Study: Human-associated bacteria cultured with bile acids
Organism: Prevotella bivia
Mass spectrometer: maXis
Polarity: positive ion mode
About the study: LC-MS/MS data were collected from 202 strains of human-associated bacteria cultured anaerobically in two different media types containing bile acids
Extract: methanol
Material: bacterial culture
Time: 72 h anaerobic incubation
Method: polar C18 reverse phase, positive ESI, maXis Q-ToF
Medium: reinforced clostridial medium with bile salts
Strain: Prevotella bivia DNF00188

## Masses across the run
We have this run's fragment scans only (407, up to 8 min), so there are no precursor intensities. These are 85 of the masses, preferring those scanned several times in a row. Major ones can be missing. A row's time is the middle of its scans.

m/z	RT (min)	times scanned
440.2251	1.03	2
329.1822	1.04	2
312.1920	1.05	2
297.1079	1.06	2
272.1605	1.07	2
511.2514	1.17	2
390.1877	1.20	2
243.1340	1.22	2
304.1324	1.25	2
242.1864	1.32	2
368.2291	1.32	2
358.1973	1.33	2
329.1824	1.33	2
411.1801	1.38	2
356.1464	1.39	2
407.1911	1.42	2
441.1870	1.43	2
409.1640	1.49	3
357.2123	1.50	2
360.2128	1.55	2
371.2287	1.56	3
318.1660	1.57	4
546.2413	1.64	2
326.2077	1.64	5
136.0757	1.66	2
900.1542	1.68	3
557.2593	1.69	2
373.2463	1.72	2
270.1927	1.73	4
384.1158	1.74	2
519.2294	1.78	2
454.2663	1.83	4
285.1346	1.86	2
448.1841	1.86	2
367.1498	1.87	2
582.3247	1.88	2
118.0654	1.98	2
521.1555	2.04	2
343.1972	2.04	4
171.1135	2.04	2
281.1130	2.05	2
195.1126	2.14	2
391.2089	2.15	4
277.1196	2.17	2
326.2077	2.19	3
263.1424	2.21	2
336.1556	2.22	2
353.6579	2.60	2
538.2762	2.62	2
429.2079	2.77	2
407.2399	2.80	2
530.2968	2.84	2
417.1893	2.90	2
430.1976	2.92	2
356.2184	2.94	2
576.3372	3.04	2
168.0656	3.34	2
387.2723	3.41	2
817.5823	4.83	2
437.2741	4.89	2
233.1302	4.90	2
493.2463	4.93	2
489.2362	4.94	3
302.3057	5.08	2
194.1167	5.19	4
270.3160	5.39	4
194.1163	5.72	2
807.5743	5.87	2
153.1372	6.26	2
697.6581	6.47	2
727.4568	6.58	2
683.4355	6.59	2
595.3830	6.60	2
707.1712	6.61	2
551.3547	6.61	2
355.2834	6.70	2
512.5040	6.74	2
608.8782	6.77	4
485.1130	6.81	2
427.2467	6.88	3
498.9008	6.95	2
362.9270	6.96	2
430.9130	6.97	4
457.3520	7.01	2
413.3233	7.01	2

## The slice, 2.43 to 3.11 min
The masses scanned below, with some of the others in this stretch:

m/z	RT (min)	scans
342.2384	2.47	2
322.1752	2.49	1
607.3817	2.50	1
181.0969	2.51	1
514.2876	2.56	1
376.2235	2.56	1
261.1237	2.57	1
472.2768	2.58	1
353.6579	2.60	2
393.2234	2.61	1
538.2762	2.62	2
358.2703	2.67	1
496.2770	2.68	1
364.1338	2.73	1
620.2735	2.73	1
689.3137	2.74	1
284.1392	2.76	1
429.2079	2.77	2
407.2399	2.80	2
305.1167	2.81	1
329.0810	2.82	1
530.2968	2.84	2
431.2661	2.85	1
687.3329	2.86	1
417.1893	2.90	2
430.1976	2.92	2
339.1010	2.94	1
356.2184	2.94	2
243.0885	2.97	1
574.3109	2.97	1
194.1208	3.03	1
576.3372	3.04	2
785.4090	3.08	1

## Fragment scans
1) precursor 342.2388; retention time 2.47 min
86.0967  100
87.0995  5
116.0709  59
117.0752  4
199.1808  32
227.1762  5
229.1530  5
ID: [M+H]+ of C17H31N3O4; a weak lead is Ile-Ile-Pro, CCC(C)C(N)C(=O)NC(C(=O)N1CCCC1C(=O)O)C(C)CC or something close to it. Confidence 0.52. Class: Carboxylic acids and derivatives.
Annotated peaks:
  m/z 86.0967 C5H12N+
  m/z 116.0709 C5H10NO2+
  m/z 199.1808 C11H23N2O+
  m/z 227.1762 C12H23N2O2+
Ranked candidates for C17H31N3O4 [M+H]+:
  0.18 Ile-Ile-Pro, CCC(C)C(N)C(=O)NC(C(=O)N1CCCC1C(=O)O)C(C)CC
  0.08 Ile-Leu-Pro, CCC(C)C(N)C(=O)NC(CC(C)C)C(=O)N1CCCC1C(=O)O
  0.05 Leu-Ile-Pro, CCC(C)C(NC(=O)C(N)CC(C)C)C(=O)N1CCCC1C(=O)O
  0.05 Leu-Leu-Pro, CC(C)CC(N)C(=O)NC(CC(C)C)C(=O)N1CCCC1C(=O)O
  0.64 other

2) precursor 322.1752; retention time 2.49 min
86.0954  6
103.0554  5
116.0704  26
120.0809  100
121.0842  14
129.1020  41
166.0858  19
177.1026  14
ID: Likely formula C16H23N3O4 ([M+H]+, ion C16H24N3O4+). Confidence 0.95.
Annotated peaks:
  m/z 116.0704 C5H10NO2+
  m/z 120.0809 C8H10N+
  m/z 129.1020 C6H13N2O+
  m/z 166.0858 C9H12NO2+
  m/z 177.1026 C10H13N2O+

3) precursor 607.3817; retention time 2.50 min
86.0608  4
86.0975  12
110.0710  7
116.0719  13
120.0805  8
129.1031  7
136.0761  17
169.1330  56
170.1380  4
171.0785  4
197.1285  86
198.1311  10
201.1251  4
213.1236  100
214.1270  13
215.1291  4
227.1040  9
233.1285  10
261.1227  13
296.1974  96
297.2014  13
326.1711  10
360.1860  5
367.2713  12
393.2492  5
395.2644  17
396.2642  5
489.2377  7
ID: [M+H]+ of C30H50N6O7; a weak lead is CC(C)C(NC(=O)C1CCCN1)C(=O)NC(C(=O)NC(C(=O)N1CCCC1C(=O)N1CCCC1C(=O)O)C(C)C)C(C)C or something close to it. Confidence 0.62. Class: Polypeptides.
Annotated peaks:
  m/z 86.0608 C4H8NO+
  m/z 110.0710 C5H8N3+
  m/z 120.0805 C8H10N+
  m/z 129.1031 C6H13N2O+
  m/z 136.0761 C8H10NO+
  m/z 169.1330 C9H17N2O+
  m/z 197.1285 C10H17N2O2+
  m/z 213.1236 C10H17N2O3+
  m/z 227.1040 C11H11N6+
  m/z 233.1285 C13H17N2O2+
  m/z 261.1227 C14H17N2O3+
  m/z 296.1974 C15H26N3O3+
  m/z 326.1711 C15H24N3O5+
  m/z 360.1860 C14H26N5O6+
  m/z 367.2713 C19H35N4O3+
  m/z 393.2492 C20H33N4O4+
  m/z 395.2644 C20H35N4O4+
  m/z 396.2642 C24H34N3O2+

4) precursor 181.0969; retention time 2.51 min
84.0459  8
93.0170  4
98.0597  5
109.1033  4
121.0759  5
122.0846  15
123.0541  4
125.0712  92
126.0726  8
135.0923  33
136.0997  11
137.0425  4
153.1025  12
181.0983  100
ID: The ion is C9H13N2O2+. Confidence 0.97.
Annotated peaks:
  m/z 98.0597 C5H8NO+ (loss of C4H5NO)
  m/z 121.0759 C7H9N2+ (loss of C2H4O2)
  m/z 122.0846 C7H10N2+•
  m/z 125.0712 C6H9N2O+ (loss of C3H4O)
  m/z 135.0923 C8H11N2+ (loss of CH2O2)
  m/z 136.0997 C8H12N2+•
  m/z 153.1025 C8H13N2O+ (loss of CO)
  m/z 181.0983 C9H13N2O2+ (precursor)

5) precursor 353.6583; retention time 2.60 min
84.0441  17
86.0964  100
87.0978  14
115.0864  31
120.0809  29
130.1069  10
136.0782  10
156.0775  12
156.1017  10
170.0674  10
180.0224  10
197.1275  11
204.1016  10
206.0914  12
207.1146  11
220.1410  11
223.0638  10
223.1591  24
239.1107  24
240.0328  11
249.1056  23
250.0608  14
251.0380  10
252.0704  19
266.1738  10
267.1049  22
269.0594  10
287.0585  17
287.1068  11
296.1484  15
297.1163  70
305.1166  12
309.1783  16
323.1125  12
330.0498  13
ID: Small ions: 120.0809 C8H10N+, 115.0864 C5H11N2O+, 86.0964 C5H12N+, 84.0441 C4H6NO+.

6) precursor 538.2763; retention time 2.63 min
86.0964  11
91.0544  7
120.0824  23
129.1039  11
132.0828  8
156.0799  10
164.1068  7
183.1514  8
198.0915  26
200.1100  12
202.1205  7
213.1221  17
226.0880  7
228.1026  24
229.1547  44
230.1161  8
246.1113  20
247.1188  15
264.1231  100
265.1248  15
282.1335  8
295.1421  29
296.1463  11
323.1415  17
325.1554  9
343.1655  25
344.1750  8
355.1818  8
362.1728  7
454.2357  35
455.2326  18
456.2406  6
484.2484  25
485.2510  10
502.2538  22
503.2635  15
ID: Tentative composition C26H40N3O9+. Confidence 0.57.
Annotated peaks:
  m/z 86.0964 C5H12N+
  m/z 91.0544 C7H7+
  m/z 156.0799 C11H10N+
  m/z 164.1068 C10H14NO+
  m/z 198.0915 C13H12NO+
  m/z 228.1026 C14H14NO2+
  m/z 229.1547 C11H21N2O3+
  m/z 246.1113 C14H16NO3+
  m/z 247.1188 C11H19O6+
  m/z 264.1231 C14H18NO4+
  m/z 282.1335 C14H20NO5+
  m/z 295.1421 C15H21NO5+•
  m/z 343.1655 C19H23N2O4+
  m/z 454.2357 C25H32N3O5+
  m/z 502.2538 C26H36N3O7+ (loss of 2 H2O)
  m/z 503.2635 C26H37N3O7+•
Ranked candidates for C26H39N3O9 [M+H]+:
  0.06 CC(C)CC(NC(=O)C1CCCN1C(=O)C(Cc1ccccc1)NCC(=O)C(O)C(O)C(O)CO)C(=O)O (in silico)
  0.06 CCC(C)C(NC(=O)C1CCCN1C(=O)C(Cc1ccccc1)NCC(=O)C(O)C(O)C(O)CO)C(=O)O (in silico)
  0.88 other

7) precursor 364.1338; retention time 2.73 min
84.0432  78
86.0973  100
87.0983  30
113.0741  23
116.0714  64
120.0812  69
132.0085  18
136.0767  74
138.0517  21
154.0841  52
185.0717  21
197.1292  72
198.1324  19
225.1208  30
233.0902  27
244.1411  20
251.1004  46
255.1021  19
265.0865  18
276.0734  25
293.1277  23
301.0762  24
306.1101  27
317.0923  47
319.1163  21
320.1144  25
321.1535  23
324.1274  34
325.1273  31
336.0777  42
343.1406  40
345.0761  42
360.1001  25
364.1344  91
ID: Small ions: 120.0812 C8H10N+, 116.0714 C5H10NO2+, 86.0973 C5H12N+.

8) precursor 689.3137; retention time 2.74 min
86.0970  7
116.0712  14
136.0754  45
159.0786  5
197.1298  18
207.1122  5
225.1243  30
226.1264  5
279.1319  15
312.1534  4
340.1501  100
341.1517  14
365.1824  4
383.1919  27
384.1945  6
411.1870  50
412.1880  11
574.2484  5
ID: Likely formula C32H44N6O11 ([M+H]+, ion C32H45N6O11+). Confidence 0.96. Class: Polypeptides.
Annotated peaks:
  m/z 86.0970 C5H12N+
  m/z 116.0712 C5H10NO2+
  m/z 136.0754 C8H10NO+
  m/z 207.1122 C11H15N2O2+
  m/z 225.1243 C11H17N2O3+
  m/z 340.1501 C15H22N3O6+
  m/z 574.2484 C27H36N5O9+

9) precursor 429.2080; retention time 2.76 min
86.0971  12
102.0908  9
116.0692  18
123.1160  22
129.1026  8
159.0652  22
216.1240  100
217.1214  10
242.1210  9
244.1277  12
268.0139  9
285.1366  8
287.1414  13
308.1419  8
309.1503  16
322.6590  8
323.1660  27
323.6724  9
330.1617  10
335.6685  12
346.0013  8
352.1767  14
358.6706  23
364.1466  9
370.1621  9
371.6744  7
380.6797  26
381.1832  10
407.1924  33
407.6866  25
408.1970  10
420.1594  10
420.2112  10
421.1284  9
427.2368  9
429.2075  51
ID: Small ions: 129.1026 C6H13N2O+, 86.0971 C5H12N+.

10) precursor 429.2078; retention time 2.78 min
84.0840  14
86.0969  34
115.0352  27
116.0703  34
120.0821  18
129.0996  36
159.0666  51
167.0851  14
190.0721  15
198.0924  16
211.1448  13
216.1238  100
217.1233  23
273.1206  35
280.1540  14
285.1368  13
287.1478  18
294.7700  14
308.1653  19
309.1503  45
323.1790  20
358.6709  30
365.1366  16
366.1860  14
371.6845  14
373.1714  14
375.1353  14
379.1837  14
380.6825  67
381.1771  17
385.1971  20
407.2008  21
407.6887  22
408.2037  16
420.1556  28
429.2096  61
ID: Small ions: 116.0703 C5H10NO2+, 86.0969 C5H12N+.

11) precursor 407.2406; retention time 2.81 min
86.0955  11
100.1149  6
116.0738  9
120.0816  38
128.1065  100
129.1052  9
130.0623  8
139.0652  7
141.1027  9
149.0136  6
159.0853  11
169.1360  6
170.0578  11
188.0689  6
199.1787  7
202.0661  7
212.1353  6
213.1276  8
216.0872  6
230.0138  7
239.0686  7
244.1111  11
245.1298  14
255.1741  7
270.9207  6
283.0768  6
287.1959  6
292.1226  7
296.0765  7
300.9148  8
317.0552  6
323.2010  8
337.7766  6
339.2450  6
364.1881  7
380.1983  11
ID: Small ions: 141.1027 C7H13N2O+, 120.0816 C8H10N+.

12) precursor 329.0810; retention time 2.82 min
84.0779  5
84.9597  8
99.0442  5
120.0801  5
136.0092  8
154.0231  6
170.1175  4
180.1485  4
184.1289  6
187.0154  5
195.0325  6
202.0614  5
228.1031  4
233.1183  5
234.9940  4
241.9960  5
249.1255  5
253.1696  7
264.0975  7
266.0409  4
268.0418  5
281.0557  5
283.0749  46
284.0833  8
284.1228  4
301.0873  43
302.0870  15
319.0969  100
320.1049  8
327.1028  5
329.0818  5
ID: Tentative composition C21H13O4+. Some main peaks are unassigned, so the spectrum may be mixed.

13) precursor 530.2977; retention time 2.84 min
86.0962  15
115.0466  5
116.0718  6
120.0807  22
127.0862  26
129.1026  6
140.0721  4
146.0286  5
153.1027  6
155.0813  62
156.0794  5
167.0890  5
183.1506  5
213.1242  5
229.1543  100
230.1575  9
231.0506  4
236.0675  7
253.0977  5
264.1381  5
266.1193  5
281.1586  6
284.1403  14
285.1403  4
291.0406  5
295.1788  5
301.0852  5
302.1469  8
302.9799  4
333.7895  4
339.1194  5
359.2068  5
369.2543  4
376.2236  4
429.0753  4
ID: Tentative composition C27H40N5O6+. Confidence 0.86.
Annotated peaks:
  m/z 86.0962 C5H12N+
  m/z 120.0807 C8H10N+
  m/z 127.0862 C6H11N2O+
  m/z 129.1026 C6H13N2O+
  m/z 153.1027 C8H13N2O+
  m/z 155.0813 C7H11N2O2+
  m/z 213.1242 C10H17N2O3+
  m/z 229.1543 C11H21N2O3+
  m/z 231.0506 C10H7N4O3+
  m/z 236.0675 C10H10N3O4+
  m/z 253.0977 C15H13N2O2+
  m/z 264.1381 C18H18NO+
  m/z 284.1403 C16H18N3O2+
  m/z 285.1403 C20H17N2+
  m/z 302.1469 C11H20N5O5+
  m/z 359.2068 C19H27N4O3+
  m/z 369.2543 C23H33N2O2+
  m/z 376.2236 C20H30N3O4+
Ranked candidates for C27H39N5O6 [M+H]+:
  0.07 CCC(C)C(NC(=O)C1CCCN1C(=O)C(Cc1ccccc1)NC(=O)C1CCCN1C(=O)CN)C(=O)O
  0.06 CC=C(NC(=O)C(C)N)C(=O)NC(Cc1ccccc1)C(=O)N1CCCC1C(=O)NC(CC(C)C)C(=O)O (in silico)
  0.05 CC(C)CC(NC(=O)C1CCCN1C(=O)C(Cc1ccccc1)NC(=O)C1CCCN1C(=O)CN)C(=O)O
  0.82 other

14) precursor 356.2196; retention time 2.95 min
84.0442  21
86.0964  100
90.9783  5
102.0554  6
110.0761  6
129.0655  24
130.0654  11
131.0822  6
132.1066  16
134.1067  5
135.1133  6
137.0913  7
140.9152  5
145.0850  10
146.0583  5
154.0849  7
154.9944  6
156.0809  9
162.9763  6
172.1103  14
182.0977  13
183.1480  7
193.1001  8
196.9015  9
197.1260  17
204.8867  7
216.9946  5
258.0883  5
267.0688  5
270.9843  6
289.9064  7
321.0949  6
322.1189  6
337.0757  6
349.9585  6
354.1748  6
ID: Tentative composition C17H30N3O5+. A better scan would help confirm this. Confidence 0.87.
Annotated peaks:
  m/z 84.0442 C4H6NO+
  m/z 86.0964 C5H12N+
  m/z 102.0554 C4H8NO2+
  m/z 129.0655 C5H9N2O2+
  m/z 130.0654 C9H8N+
  m/z 131.0822 C5H11N2O2+
  m/z 135.1133 C5H15N2O2+
  m/z 137.0913 C4H13N2O3+
  m/z 156.0809 C11H10N+

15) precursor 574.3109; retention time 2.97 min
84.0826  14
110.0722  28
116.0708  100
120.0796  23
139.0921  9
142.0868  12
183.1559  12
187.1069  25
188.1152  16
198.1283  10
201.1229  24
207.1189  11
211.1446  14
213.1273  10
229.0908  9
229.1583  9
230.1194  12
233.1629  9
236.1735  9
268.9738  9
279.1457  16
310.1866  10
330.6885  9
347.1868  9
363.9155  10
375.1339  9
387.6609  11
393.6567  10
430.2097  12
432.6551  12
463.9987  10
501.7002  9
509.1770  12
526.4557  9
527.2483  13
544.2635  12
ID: Small ions: 142.0868 C7H12NO2+, 116.0708 C5H10NO2+.

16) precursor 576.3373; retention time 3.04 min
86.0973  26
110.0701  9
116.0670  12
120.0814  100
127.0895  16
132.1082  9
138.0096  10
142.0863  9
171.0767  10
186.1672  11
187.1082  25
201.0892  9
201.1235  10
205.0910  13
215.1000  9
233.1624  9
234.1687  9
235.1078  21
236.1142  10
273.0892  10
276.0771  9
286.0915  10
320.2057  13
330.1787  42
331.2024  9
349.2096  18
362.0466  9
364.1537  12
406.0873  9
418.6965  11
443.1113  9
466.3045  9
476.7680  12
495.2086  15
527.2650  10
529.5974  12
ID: Tentative composition C29H46N5O7+. A better scan would help confirm this. Confidence 0.72.
Annotated peaks:
  m/z 86.0973 C5H12N+
  m/z 120.0814 C8H10N+
  m/z 142.0863 C7H12NO2+
  m/z 171.0767 C7H11N2O3+
  m/z 187.1082 C8H15N2O3+
  m/z 201.1235 C9H17N2O3+
  m/z 235.1078 C12H15N2O3+
  m/z 276.0771 C16H10N3O2+
  m/z 286.0915 C12H16NO7+
  m/z 331.2024 C19H27N2O3+
  m/z 364.1537 C19H24O7+•

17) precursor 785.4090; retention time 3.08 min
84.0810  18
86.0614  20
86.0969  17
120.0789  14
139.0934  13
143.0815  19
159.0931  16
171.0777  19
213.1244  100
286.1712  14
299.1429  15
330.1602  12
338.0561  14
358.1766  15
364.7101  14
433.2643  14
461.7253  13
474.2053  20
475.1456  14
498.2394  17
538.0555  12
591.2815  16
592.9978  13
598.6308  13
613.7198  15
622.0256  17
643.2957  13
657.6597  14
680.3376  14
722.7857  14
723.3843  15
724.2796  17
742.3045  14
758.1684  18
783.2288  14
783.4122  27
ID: Small ions: 143.0815 C6H11N2O2+, 86.0969 C5H12N+, 84.0810 C5H10N+.

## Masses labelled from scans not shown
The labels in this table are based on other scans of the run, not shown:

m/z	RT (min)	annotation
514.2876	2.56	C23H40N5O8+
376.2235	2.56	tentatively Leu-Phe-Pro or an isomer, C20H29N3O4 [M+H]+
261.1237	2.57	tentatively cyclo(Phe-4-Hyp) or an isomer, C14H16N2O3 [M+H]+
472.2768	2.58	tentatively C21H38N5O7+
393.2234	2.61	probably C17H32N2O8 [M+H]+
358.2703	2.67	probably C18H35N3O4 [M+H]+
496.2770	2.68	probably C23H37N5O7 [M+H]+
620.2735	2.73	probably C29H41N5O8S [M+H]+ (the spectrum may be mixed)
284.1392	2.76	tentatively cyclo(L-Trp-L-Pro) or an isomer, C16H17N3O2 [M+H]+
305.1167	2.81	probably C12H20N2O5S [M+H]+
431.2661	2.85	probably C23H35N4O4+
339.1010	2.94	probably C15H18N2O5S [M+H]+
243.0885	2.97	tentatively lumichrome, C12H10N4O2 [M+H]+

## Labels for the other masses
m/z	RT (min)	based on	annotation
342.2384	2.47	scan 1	tentatively Ile-Ile-Pro or an isomer, C17H31N3O4 [M+H]+
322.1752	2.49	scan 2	probably C16H23N3O4 [M+H]+
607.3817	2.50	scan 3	tentatively CC(C)C(NC(=O)C1CCCN1)C(=O)NC(C(=O)NC(C(=O)N1CCCC1C(=O)N1CCCC1C(=O)O)C(C)C)C(C)C or an isomer, C30H50N6O7 [M+H]+
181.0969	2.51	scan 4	C9H13N2O2+
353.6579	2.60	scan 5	unknown
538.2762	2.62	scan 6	tentatively C26H40N3O9+
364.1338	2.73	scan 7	unknown
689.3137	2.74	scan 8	probably C32H44N6O11 [M+H]+
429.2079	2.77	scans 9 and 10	unknown
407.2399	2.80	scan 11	unknown
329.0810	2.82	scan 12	tentatively C21H13O4+ (the spectrum may be mixed)
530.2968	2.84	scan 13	tentatively C27H40N5O6+
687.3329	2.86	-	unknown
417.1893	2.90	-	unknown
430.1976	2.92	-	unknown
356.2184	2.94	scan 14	tentatively C17H30N3O5+
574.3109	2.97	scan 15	unknown
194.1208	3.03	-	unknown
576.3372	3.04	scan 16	tentatively C29H46N5O7+
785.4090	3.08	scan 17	unknown